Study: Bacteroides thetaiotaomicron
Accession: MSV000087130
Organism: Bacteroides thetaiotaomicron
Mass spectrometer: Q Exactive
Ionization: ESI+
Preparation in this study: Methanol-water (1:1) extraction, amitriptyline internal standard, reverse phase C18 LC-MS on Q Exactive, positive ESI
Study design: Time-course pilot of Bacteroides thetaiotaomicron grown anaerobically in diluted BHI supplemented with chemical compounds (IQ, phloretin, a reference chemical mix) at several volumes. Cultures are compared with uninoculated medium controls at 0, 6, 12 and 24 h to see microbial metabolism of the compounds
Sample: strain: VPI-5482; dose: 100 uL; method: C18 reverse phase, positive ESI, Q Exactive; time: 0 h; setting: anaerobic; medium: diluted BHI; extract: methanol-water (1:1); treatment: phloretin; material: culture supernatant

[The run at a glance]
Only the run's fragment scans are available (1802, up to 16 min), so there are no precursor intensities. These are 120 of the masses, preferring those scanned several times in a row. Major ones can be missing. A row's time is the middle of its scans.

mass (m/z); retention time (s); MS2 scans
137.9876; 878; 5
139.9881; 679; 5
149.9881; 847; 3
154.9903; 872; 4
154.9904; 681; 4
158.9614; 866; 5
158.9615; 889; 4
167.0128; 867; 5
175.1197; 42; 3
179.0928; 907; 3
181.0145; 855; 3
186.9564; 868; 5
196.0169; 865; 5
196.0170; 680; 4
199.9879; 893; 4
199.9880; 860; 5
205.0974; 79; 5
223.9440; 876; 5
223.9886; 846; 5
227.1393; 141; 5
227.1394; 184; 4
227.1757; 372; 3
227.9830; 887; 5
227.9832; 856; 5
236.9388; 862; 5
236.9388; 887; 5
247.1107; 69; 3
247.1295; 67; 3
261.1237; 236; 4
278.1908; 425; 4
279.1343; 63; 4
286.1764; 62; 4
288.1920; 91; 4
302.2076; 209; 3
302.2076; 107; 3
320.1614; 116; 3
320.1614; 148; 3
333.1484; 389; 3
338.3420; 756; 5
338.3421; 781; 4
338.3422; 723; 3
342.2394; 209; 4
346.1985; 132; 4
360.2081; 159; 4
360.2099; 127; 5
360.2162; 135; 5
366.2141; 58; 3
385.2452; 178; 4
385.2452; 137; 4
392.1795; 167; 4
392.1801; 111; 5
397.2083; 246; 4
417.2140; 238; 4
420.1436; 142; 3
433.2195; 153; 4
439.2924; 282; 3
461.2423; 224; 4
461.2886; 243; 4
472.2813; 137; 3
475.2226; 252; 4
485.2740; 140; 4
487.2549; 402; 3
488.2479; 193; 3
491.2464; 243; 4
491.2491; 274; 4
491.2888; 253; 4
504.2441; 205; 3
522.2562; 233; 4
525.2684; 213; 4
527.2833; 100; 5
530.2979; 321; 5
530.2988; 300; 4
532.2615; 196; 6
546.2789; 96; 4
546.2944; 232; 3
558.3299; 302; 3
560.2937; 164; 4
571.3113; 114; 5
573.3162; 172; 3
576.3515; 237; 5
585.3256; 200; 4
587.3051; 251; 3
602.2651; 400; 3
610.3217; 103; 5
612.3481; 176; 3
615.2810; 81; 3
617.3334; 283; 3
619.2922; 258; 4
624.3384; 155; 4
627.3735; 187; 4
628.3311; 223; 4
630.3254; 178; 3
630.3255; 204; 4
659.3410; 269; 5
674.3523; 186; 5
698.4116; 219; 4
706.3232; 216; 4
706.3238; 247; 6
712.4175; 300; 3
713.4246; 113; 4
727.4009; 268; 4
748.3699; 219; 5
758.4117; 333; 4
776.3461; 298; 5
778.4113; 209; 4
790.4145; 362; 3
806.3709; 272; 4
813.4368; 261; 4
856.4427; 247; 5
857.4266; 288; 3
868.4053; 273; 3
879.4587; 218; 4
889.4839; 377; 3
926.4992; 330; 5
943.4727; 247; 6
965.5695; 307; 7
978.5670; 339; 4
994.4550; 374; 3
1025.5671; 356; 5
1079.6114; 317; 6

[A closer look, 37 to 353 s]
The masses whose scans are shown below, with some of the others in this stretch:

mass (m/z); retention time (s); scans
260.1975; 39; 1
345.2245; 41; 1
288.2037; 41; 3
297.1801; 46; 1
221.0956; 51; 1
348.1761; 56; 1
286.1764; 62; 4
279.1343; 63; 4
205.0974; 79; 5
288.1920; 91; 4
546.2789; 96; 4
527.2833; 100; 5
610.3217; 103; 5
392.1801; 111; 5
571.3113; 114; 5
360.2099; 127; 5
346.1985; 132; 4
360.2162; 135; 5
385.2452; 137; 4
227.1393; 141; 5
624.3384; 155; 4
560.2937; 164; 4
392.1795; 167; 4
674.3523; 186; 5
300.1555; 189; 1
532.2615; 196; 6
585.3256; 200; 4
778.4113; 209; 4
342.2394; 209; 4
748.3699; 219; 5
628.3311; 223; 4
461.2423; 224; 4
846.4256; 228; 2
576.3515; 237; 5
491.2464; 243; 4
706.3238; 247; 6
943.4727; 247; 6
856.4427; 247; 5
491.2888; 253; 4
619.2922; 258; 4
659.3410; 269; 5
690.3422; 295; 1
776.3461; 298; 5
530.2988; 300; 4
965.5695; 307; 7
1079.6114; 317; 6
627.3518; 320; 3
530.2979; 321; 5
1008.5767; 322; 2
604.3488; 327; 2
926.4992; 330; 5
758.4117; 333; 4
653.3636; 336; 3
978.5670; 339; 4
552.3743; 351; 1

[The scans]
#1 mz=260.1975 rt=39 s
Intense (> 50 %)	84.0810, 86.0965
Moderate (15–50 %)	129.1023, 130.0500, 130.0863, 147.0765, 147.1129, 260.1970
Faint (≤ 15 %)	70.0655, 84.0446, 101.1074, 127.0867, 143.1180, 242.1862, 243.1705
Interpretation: Likely formula C12H25N3O3 ([M+H]+, ion C12H26N3O3+). Confidence 0.97. Likely class: Carboxylic acids and derivatives.
Candidates for C12H25N3O3 [M+H]+, with the chance of each: leucyllysine, CC(C)CC(N)C(=O)NC(CCCCN)C(=O)O, p=0.13; isoleucyl-lysine, CCC(C)C(N)C(=O)NC(CCCCN)C(=O)O, p=0.04; none of these, p=0.83
Peak formulas, by exact mass: 70.0655: C4H8N+; 84.0446: C4H6NO+; 84.0810: C5H10N+; 86.0965: C5H12N+; 101.1074: C5H13N2+; 127.0867: C6H11N2O+; 129.1023: C6H13N2O+; 130.0500: C5H8NO3+; 130.0863: C6H12NO2+; 143.1180: C7H15N2O+; 147.0765: C5H11N2O3+; 147.1129: C6H15N2O2+; 242.1862: C12H24N3O2+ (H2O lost); 243.1705: C12H23N2O3+ (NH3 lost); 260.1970: precursor

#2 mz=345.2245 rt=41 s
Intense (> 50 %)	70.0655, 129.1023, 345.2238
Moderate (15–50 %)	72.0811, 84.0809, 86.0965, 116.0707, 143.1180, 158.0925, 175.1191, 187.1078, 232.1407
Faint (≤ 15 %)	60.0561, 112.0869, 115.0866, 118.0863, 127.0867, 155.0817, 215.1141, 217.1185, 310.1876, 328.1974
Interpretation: Likely formula C14H28N6O4 ([M+H]+, ion C14H29N6O4+). Confidence 0.91. Likely class: Polypeptides.
Peak formulas, by exact mass: 70.0655: C4H8N+; 72.0811: C4H10N+; 84.0809: C5H10N+; 86.0965: C5H12N+; 112.0869: C5H10N3+; 115.0866: C5H11N2O+; 116.0707: C5H10NO2+; 118.0863: C5H12NO2+; 127.0867: C6H11N2O+; 129.1023: C6H13N2O+; 143.1180: C7H15N2O+; 155.0817: C7H11N2O2+; 158.0925: C6H12N3O2+; 175.1191: C6H15N4O2+; 187.1078: C8H15N2O3+; 215.1141: C8H15N4O3+; 217.1185: C9H17N2O4+; 232.1407: C8H18N5O3+; 310.1876: C14H24N5O3+ (H2O + NH3 lost); 328.1974: C14H26N5O4+ (NH3 lost); 345.2238: precursor

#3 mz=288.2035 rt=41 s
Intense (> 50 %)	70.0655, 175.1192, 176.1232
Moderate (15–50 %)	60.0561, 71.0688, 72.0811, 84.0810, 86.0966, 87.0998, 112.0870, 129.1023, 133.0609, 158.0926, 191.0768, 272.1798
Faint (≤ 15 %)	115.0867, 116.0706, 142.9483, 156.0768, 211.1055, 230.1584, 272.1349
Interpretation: Likely formula C12H25N5O3 ([M+H]+, ion C12H26N5O3+). Confidence 0.95. Likely class: Carboxylic acids and derivatives.
Peak formulas, by exact mass: 70.0655: C4H8N+; 72.0811: C4H10N+; 84.0810: C5H10N+; 86.0966: C5H12N+; 112.0870: C5H10N3+; 115.0867: C5H11N2O+; 116.0706: C5H10NO2+; 129.1023: C6H13N2O+; 133.0609: C4H9N2O3+; 156.0768: C6H10N3O2+; 158.0926: C6H12N3O2+; 175.1192: C6H15N4O2+

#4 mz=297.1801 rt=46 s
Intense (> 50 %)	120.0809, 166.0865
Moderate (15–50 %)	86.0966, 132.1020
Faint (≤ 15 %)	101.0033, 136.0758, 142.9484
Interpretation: Composition C15H25N2O4+; not identified further. Confidence 0.99. Likely class: Carboxylic acids and derivatives.
Peak formulas, by exact mass: 86.0966: C5H12N+; 120.0809: C8H10N+; 132.1020: C6H14NO2+; 136.0758: C8H10NO+; 166.0865: C9H12NO2+

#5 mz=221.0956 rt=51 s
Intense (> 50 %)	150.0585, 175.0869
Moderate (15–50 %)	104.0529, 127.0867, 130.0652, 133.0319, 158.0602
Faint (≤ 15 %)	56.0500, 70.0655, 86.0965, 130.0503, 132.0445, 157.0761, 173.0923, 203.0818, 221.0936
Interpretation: Likely formula C8H16N2O3S ([M+H]+, ion C8H17N2O3S+). Confidence 0.99. Likely class: Carboxylic acids and derivatives.
Peak formulas, by exact mass: 56.0500: C3H6N+; 70.0655: C4H8N+; 86.0965: C5H12N+; 104.0529: C4H10NS+; 127.0867: C6H11N2O+ (C2H6O2S lost); 130.0503: C5H8NO3+ (C3H9NS lost); 133.0319: C5H9O2S+ (C3H8N2O lost); 150.0585: C5H12NO2S+ (C3H5NO lost); 173.0923: C7H13N2O3+ (CH4S lost); 221.0936: precursor

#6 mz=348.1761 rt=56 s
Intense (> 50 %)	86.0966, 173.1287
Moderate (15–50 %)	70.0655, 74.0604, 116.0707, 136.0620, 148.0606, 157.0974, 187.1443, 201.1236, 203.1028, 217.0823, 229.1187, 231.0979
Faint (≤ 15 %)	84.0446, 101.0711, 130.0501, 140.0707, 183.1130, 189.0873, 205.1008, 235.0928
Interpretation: Likely formula C14H25N3O7 ([M+H]+, ion C14H26N3O7+). Confidence 0.98. Likely class: Polypeptides.
Candidates for C14H25N3O7 [M+H]+, with the chance of each: Leu-Ser-Glu, CC(C)CC(N)C(=O)NC(CO)C(=O)NC(CCC(=O)O)C(=O)O, p=0.14; none of these, p=0.86
Peak formulas, by exact mass: 70.0655: C4H8N+; 74.0604: C3H8NO+; 84.0446: C4H6NO+; 86.0966: C5H12N+; 101.0711: C4H9N2O+; 116.0707: C5H10NO2+; 130.0501: C5H8NO3+; 140.0707: C7H10NO2+; 148.0606: C5H10NO4+; 157.0974: C7H13N2O2+; 173.1287: C8H17N2O2+; 183.1130: C9H15N2O2+; 187.1443: C9H19N2O2+; 189.0873: C7H13N2O4+; 201.1236: C9H17N2O3+; 203.1028: C8H15N2O4+; 217.0823: C8H13N2O5+; 229.1187: C10H17N2O4+; 231.0979: C9H15N2O5+; 235.0928: C8H15N2O6+

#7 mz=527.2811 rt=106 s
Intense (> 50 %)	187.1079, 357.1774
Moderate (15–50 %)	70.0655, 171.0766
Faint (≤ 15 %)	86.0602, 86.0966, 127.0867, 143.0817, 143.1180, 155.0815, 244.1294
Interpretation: Likely formula C23H38N6O8 ([M+H]+, ion C23H39N6O8+). Confidence 0.97.
Candidates for C23H38N6O8 [M+H]+, with the chance of each: CC(C)CC(NC(=O)CN)C(=O)N1CC(O)CC1C(=O)NCC(=O)N1CCCC1C(=O)NC(C)C(=O)O (in silico), p=0.08; CCC(C)C(NC(=O)CN)C(=O)N1CC(O)CC1C(=O)NCC(=O)N1CCCC1C(=O)NC(C)C(=O)O (in silico), p=0.04; none of these, p=0.88
Peak formulas, by exact mass: 70.0655: C4H8N+; 86.0602: C4H8NO+; 86.0966: C5H12N+; 127.0867: C6H11N2O+; 143.0817: C6H11N2O2+; 143.1180: C7H15N2O+; 155.0815: C7H11N2O2+; 171.0766: C7H11N2O3+; 187.1079: C8H15N2O3+; 244.1294: C10H18N3O4+; 357.1774: C15H25N4O6+

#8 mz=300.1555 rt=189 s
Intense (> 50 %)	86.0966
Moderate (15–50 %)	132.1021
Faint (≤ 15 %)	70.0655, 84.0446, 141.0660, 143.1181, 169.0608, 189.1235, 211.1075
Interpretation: Likely formula C13H21N3O5 ([M+H]+, ion C13H22N3O5+). Confidence 0.88. Likely class: Carboxylic acids and derivatives.
Candidates for C13H21N3O5 [M+H]+, with the chance of each: CC(C)CC(NC(=O)CNC(=O)C1CCC(=O)N1)C(=O)O (in silico), p=0.15; none of these, p=0.85
Peak formulas, by exact mass: 70.0655: C4H8N+; 84.0446: C4H6NO+; 86.0966: C5H12N+; 132.1021: C6H14NO2+; 141.0660: C6H9N2O2+; 143.1181: C7H15N2O+; 169.0608: C7H9N2O3+; 189.1235: C8H17N2O3+; 211.1075: C10H15N2O3+ (C3H7NO2 lost)

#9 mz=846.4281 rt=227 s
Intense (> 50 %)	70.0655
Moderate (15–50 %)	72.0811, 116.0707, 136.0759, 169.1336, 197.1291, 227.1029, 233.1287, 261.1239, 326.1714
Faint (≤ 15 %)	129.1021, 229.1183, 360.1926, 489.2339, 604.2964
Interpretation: Likely formula C40H59N7O13 ([M+H]+, ion C40H60N7O13+). Confidence 0.98. Likely class: Polypeptides.
Peak formulas, by exact mass: 70.0655: C4H8N+; 72.0811: C4H10N+; 116.0707: C5H10NO2+; 129.1021: C6H13N2O+; 136.0759: C8H10NO+; 169.1336: C9H17N2O+; 197.1291: C10H17N2O2+; 227.1029: C10H15N2O4+; 229.1183: C10H17N2O4+; 233.1287: C13H17N2O2+; 261.1239: C14H17N2O3+

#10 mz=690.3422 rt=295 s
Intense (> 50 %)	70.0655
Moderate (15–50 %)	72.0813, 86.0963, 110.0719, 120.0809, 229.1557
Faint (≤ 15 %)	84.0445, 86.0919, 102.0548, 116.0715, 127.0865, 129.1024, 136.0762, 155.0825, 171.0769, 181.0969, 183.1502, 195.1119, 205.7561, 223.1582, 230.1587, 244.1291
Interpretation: Likely formula C30H49N7O10 ([M+Na]+, ion C30H49N7NaO10+). Another ion of the same compound would help confirm this. Confidence 0.90.
Peak formulas, by exact mass: 70.0655: C4H8N+; 72.0813: C4H10N+; 84.0445: C4H6NO+; 86.0963: C5H12N+; 102.0548: C4H8NO2+; 110.0719: C5H8N3+; 116.0715: C5H10NO2+; 120.0809: C8H10N+; 127.0865: C6H11N2O+; 129.1024: C6H13N2O+; 136.0762: C8H10NO+; 171.0769: C7H11N2O3+; 181.0969: C9H13N2O2+; 183.1502: C10H19N2O+

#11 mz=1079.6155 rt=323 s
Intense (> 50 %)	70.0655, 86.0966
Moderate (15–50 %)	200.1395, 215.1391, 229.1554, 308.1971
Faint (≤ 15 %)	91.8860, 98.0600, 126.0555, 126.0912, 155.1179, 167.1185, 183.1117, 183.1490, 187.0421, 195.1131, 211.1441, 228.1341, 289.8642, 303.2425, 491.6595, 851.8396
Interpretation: Tentatively CCC(C)C(NC(=O)C(N)CC(N)=O)C(=O)N1CCCC1C(=O)N1CCCC1C(=O)NC(CC(C)C)C(=O)NC(C(=O)NC(CCC(N)=O)C(=O)NC(C(=O)N1CCCC1C(=O)NC(C(=O)O)C(C)C)C(C)O)C(C)O or a related isomer (C49H82N12O15, [M+H]+). This scan alone may not settle the call. Confidence 0.52.
Candidates for C49H82N12O15 [M+H]+, with the chance of each: CCC(C)C(NC(=O)C(N)CC(N)=O)C(=O)N1CCCC1C(=O)N1CCCC1C(=O)NC(CC(C)C)C(=O)NC(C(=O)NC(CCC(N)=O)C(=O)NC(C(=O)N1CCCC1C(=O)NC(C(=O)O)C(C)C)C(C)O)C(C)O, p=0.20; none of these, p=0.80
Peak formulas, by exact mass: 70.0655: C4H8N+; 86.0966: C5H12N+; 98.0600: C5H8NO+; 126.0555: C6H8NO2+; 126.0912: C7H12NO+; 155.1179: C8H15N2O+; 167.1185: C9H15N2O+; 183.1490: C10H19N2O+; 195.1131: C10H15N2O2+; 200.1395: C9H18N3O2+; 211.1441: C11H19N2O2+; 215.1391: C10H19N2O3+; 228.1341: C10H18N3O3+; 229.1554: C11H21N2O3+; 303.2425: C19H31N2O+; 308.1971: C16H26N3O3+

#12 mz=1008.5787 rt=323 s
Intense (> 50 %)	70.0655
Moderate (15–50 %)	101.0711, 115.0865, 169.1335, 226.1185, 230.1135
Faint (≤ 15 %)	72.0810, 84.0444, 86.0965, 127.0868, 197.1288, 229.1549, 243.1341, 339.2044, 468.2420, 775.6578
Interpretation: Likely formula C46H77N11O14 ([M+H]+, ion C46H78N11O14+). Confidence 0.88.
Candidates for C46H77N11O14 [M+H]+, with the chance of each: CCC(C)C(NC(=O)C(CCC(=O)O)NC(=O)C(CC(C)C)NC(=O)C(CCC(N)=O)NC(=O)C1CCCN1C(=O)C(N)C(C)C)C(=O)NC(C(=O)N1CCCC1C(=O)NC(CC(N)=O)C(=O)O)C(C)C, p=0.27; none of these, p=0.73
Peak formulas, by exact mass: 70.0655: C4H8N+; 72.0810: C4H10N+; 84.0444: C4H6NO+; 86.0965: C5H12N+; 101.0711: C4H9N2O+; 115.0865: C5H11N2O+; 127.0868: C6H11N2O+; 169.1335: C9H17N2O+; 197.1288: C10H17N2O2+; 226.1185: C10H16N3O3+; 229.1549: C11H21N2O3+; 230.1135: C9H16N3O4+; 243.1341: C11H19N2O4+

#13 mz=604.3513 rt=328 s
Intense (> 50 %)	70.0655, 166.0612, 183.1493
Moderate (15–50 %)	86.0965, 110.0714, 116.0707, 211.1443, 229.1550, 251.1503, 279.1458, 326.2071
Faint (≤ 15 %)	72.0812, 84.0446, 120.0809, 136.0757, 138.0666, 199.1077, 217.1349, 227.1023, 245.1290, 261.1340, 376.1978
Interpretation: Low-mass fragments fit 138.0666 C6H8N3O+, 136.0757 C8H10NO+, 120.0809 C8H10N+, 116.0707 C5H10NO2+, 110.0714 C5H8N3+, 86.0965 C5H12N+, 72.0812 C4H10N+, 70.0655 C4H8N+. Commonly read as 110.0714 (histidine immonium), 86.0965 (leucine or isoleucine immonium), 70.0655 (proline immonium), though other structures fit.

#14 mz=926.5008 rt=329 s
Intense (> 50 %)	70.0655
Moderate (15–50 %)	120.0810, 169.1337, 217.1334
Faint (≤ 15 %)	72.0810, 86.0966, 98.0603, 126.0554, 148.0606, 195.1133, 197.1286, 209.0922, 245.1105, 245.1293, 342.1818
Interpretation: Tentatively CCC(C)C(NC(=O)C(Cc1ccccc1)NC(=O)C1CCCN1C(=O)C1CCCN1C(=O)C(N)C(C)C)C(=O)NC(CCC(N)=O)C(=O)N1CCCC1C(=O)NC(CCC(=O)O)C(=O)O or a related isomer (C45H67N9O12, [M+H]+). Confidence 0.52.
Candidates for C45H67N9O12 [M+H]+, with the chance of each: CCC(C)C(NC(=O)C(Cc1ccccc1)NC(=O)C1CCCN1C(=O)C1CCCN1C(=O)C(N)C(C)C)C(=O)NC(CCC(N)=O)C(=O)N1CCCC1C(=O)NC(CCC(=O)O)C(=O)O, p=0.15; CC(C)CC(NC(=O)C(Cc1ccccc1)NC(=O)C1CCCN1C(=O)C1CCCN1C(=O)C(N)C(C)C)C(=O)NC(CCC(N)=O)C(=O)N1CCCC1C(=O)NC(CCC(=O)O)C(=O)O (in silico), p=0.04; none of these, p=0.81
Peak formulas, by exact mass: 70.0655: C4H8N+; 72.0810: C4H10N+; 86.0966: C5H12N+; 98.0603: C5H8NO+; 120.0810: C8H10N+; 126.0554: C6H8NO2+; 148.0606: C5H10NO4+; 169.1337: C9H17N2O+; 195.1133: C10H15N2O2+; 197.1286: C10H17N2O2+; 209.0922: C10H13N2O3+; 217.1334: C13H17N2O+; 245.1293: C14H17N2O2+; 342.1818: C19H24N3O3+

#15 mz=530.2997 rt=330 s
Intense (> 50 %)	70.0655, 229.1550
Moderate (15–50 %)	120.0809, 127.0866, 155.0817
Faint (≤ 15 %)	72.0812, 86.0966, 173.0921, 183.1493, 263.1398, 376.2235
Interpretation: Tentatively CCC(C)C(NC(=O)C1CCCN1C(=O)CNC(=O)C1CCCN1C(=O)C(N)Cc1ccccc1)C(=O)O or a related isomer (C27H39N5O6, [M+H]+). Confidence 0.53. Likely class: Polypeptides.
Candidates for C27H39N5O6 [M+H]+, with the chance of each: CCC(C)C(NC(=O)C1CCCN1C(=O)CNC(=O)C1CCCN1C(=O)C(N)Cc1ccccc1)C(=O)O, p=0.40; CC(C)CC(NC(=O)C1CCCN1C(=O)CNC(=O)C1CCCN1C(=O)C(N)Cc1ccccc1)C(=O)O (in silico), p=0.04; none of these, p=0.56
Peak formulas, by exact mass: 70.0655: C4H8N+; 72.0812: C4H10N+; 86.0966: C5H12N+; 120.0809: C8H10N+; 127.0866: C6H11N2O+; 155.0817: C7H11N2O2+; 173.0921: C7H13N2O3+; 183.1493: C10H19N2O+; 229.1550: C11H21N2O3+; 263.1398: C14H19N2O3+; 376.2235: C20H30N3O4+

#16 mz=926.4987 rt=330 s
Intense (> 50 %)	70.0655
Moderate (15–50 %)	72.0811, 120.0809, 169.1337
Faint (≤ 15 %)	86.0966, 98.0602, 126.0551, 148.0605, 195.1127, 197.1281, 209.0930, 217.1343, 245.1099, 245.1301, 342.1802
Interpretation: Tentatively CCC(C)C(NC(=O)C(Cc1ccccc1)NC(=O)C1CCCN1C(=O)C1CCCN1C(=O)C(N)C(C)C)C(=O)NC(CCC(N)=O)C(=O)N1CCCC1C(=O)NC(CCC(=O)O)C(=O)O or a related isomer (C45H67N9O12, [M+H]+). Confidence 0.52.
Candidates for C45H67N9O12 [M+H]+, with the chance of each: CCC(C)C(NC(=O)C(Cc1ccccc1)NC(=O)C1CCCN1C(=O)C1CCCN1C(=O)C(N)C(C)C)C(=O)NC(CCC(N)=O)C(=O)N1CCCC1C(=O)NC(CCC(=O)O)C(=O)O, p=0.15; CC(C)CC(NC(=O)C(Cc1ccccc1)NC(=O)C1CCCN1C(=O)C1CCCN1C(=O)C(N)C(C)C)C(=O)NC(CCC(N)=O)C(=O)N1CCCC1C(=O)NC(CCC(=O)O)C(=O)O (in silico), p=0.04; none of these, p=0.81
Peak formulas, by exact mass: 70.0655: C4H8N+; 72.0811: C4H10N+; 86.0966: C5H12N+; 98.0602: C5H8NO+; 120.0809: C8H10N+; 126.0551: C6H8NO2+; 148.0605: C5H10NO4+; 169.1337: C9H17N2O+; 195.1127: C10H15N2O2+; 197.1281: C10H17N2O2+; 209.0930: C10H13N2O3+; 217.1343: C13H17N2O+

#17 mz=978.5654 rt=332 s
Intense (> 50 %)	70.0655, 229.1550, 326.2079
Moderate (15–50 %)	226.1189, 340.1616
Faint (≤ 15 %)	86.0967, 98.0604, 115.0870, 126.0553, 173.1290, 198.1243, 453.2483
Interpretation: Tentative composition C45H76N11O13+. Confidence 0.59.
Peak formulas, by exact mass: 70.0655: C4H8N+; 86.0967: C5H12N+; 98.0604: C5H8NO+; 115.0870: C5H11N2O+; 126.0553: C6H8NO2+; 173.1290: C8H17N2O2+; 198.1243: C9H16N3O2+; 226.1189: C10H16N3O3+; 229.1550: C11H21N2O3+

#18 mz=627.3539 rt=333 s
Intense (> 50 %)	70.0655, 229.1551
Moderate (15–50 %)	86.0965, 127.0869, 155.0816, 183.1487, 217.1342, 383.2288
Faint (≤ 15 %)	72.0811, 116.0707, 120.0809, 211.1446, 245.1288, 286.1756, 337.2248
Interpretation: Likely Isoleucine, L-prolyl-phenylalanyl-prolylglycyl-prolyl-, CCC(C)C(NC(=O)C1CCCN1C(=O)CNC(=O)C1CCCN1C(=O)C(Cc1ccccc1)NC(=O)C1CCCN1)C(=O)O or a close isomer (C32H46N6O7, [M+H]+). Confidence 0.74. Likely class: Polypeptides.
Peak formulas, by exact mass: 70.0655: C4H8N+; 72.0811: C4H10N+; 86.0965: C5H12N+; 116.0707: C5H10NO2+; 120.0809: C8H10N+; 127.0869: C6H11N2O+; 155.0816: C7H11N2O2+; 183.1487: C10H19N2O+; 211.1446: C11H19N2O2+; 217.1342: C13H17N2O+; 229.1551: C11H21N2O3+; 245.1288: C14H17N2O2+; 286.1756: C13H24N3O4+; 337.2248: C17H29N4O3+; 383.2288: C18H31N4O5+

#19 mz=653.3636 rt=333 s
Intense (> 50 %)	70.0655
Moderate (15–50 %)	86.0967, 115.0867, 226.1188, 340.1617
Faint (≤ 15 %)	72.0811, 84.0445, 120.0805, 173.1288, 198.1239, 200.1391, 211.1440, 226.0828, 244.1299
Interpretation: Composition C29H49N8O9+; not identified further. Confidence 0.92.
Peak formulas, by exact mass: 70.0655: C4H8N+; 72.0811: C4H10N+; 84.0445: C4H6NO+; 86.0967: C5H12N+; 115.0867: C5H11N2O+; 120.0805: C8H10N+; 173.1288: C8H17N2O2+; 198.1239: C9H16N3O2+; 200.1391: C9H18N3O2+; 211.1440: C11H19N2O2+; 226.0828: C9H12N3O4+; 226.1188: C10H16N3O3+

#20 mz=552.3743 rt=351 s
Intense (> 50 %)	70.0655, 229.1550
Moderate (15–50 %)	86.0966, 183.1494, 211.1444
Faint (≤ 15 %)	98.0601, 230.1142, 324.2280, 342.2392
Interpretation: Likely formula C28H49N5O6 ([M+H]+, ion C28H50N5O6+). Confidence 0.99. Likely class: Carboxylic acids and derivatives.
Candidates for C28H49N5O6 [M+H]+, with the chance of each: CC(C)CC(N)C(=O)N1CCCC1C(=O)NC(CC(C)C)C(=O)N1CCCC1C(=O)NC(CC(C)C)C(=O)O, p=0.22; CCC(C)C(N)C(=O)N1CCCC1C(=O)NC(C(=O)N1CCCC1C(=O)NC(C(=O)O)C(C)CC)C(C)CC (in silico), p=0.14; none of these, p=0.64
Peak formulas, by exact mass: 70.0655: C4H8N+; 86.0966: C5H12N+; 98.0601: C5H8NO+; 183.1494: C10H19N2O+; 211.1444: C11H19N2O2+; 229.1550: C11H21N2O3+; 230.1142: C9H16N3O4+; 324.2280: C17H30N3O3+; 342.2392: C17H32N3O4+

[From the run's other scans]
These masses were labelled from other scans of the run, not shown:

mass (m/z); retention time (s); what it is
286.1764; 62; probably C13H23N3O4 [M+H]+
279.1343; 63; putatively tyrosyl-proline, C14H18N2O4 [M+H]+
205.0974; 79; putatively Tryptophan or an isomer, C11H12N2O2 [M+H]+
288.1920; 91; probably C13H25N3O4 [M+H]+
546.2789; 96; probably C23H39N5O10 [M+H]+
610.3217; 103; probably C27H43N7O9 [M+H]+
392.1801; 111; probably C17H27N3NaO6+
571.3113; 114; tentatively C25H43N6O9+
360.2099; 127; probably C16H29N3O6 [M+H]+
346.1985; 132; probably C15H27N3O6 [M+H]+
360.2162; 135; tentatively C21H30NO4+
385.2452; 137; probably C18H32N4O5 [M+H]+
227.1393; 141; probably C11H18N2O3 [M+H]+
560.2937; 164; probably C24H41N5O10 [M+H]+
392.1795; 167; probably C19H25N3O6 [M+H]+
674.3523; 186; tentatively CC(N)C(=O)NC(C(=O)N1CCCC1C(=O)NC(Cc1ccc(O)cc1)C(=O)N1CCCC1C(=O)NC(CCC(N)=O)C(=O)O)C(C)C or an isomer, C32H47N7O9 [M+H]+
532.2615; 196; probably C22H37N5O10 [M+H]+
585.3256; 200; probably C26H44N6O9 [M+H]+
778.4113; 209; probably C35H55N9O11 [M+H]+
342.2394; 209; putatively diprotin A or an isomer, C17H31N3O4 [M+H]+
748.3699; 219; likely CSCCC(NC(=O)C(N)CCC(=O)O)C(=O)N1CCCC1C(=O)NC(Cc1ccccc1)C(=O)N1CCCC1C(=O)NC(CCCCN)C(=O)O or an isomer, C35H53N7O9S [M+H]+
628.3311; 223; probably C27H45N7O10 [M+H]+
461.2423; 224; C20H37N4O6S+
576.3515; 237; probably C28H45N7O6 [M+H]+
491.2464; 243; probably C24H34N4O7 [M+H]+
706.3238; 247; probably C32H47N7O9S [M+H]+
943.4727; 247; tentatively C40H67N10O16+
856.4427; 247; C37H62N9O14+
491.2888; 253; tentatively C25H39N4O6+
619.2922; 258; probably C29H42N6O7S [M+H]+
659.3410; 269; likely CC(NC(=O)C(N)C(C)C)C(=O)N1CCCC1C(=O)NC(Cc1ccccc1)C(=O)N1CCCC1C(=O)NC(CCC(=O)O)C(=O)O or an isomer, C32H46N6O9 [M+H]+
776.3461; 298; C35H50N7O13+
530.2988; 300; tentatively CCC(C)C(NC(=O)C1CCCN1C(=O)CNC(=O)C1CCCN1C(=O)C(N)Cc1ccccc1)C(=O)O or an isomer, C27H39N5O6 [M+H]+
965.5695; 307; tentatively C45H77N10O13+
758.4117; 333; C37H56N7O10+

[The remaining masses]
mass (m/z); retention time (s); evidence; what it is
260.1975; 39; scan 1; probably C12H25N3O3 [M+H]+
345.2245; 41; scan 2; probably C14H28N6O4 [M+H]+
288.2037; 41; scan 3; probably C12H25N5O3 [M+H]+
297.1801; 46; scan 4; C15H25N2O4+
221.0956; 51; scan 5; probably C8H16N2O3S [M+H]+
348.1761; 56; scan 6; probably C14H25N3O7 [M+H]+
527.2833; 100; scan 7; probably C23H38N6O8 [M+H]+
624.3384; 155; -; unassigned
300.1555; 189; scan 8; probably C13H21N3O5 [M+H]+
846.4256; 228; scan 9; probably C40H59N7O13 [M+H]+
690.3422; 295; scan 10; probably C30H49N7O10 [M+Na]+
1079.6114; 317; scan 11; tentatively CCC(C)C(NC(=O)C(N)CC(N)=O)C(=O)N1CCCC1C(=O)N1CCCC1C(=O)NC(CC(C)C)C(=O)NC(C(=O)NC(CCC(N)=O)C(=O)NC(C(=O)N1CCCC1C(=O)NC(C(=O)O)C(C)C)C(C)O)C(C)O or an isomer, C49H82N12O15 [M+H]+
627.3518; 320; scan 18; likely Isoleucine, L-prolyl-phenylalanyl-prolylglycyl-prolyl- or an isomer, C32H46N6O7 [M+H]+
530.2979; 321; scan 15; tentatively CCC(C)C(NC(=O)C1CCCN1C(=O)CNC(=O)C1CCCN1C(=O)C(N)Cc1ccccc1)C(=O)O or an isomer, C27H39N5O6 [M+H]+
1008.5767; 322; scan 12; probably C46H77N11O14 [M+H]+
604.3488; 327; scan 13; unassigned
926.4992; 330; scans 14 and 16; tentatively CCC(C)C(NC(=O)C(Cc1ccccc1)NC(=O)C1CCCN1C(=O)C1CCCN1C(=O)C(N)C(C)C)C(=O)NC(CCC(N)=O)C(=O)N1CCCC1C(=O)NC(CCC(=O)O)C(=O)O or an isomer, C45H67N9O12 [M+H]+
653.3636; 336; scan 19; C29H49N8O9+
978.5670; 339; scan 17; tentatively C45H76N11O13+
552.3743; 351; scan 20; probably C28H49N5O6 [M+H]+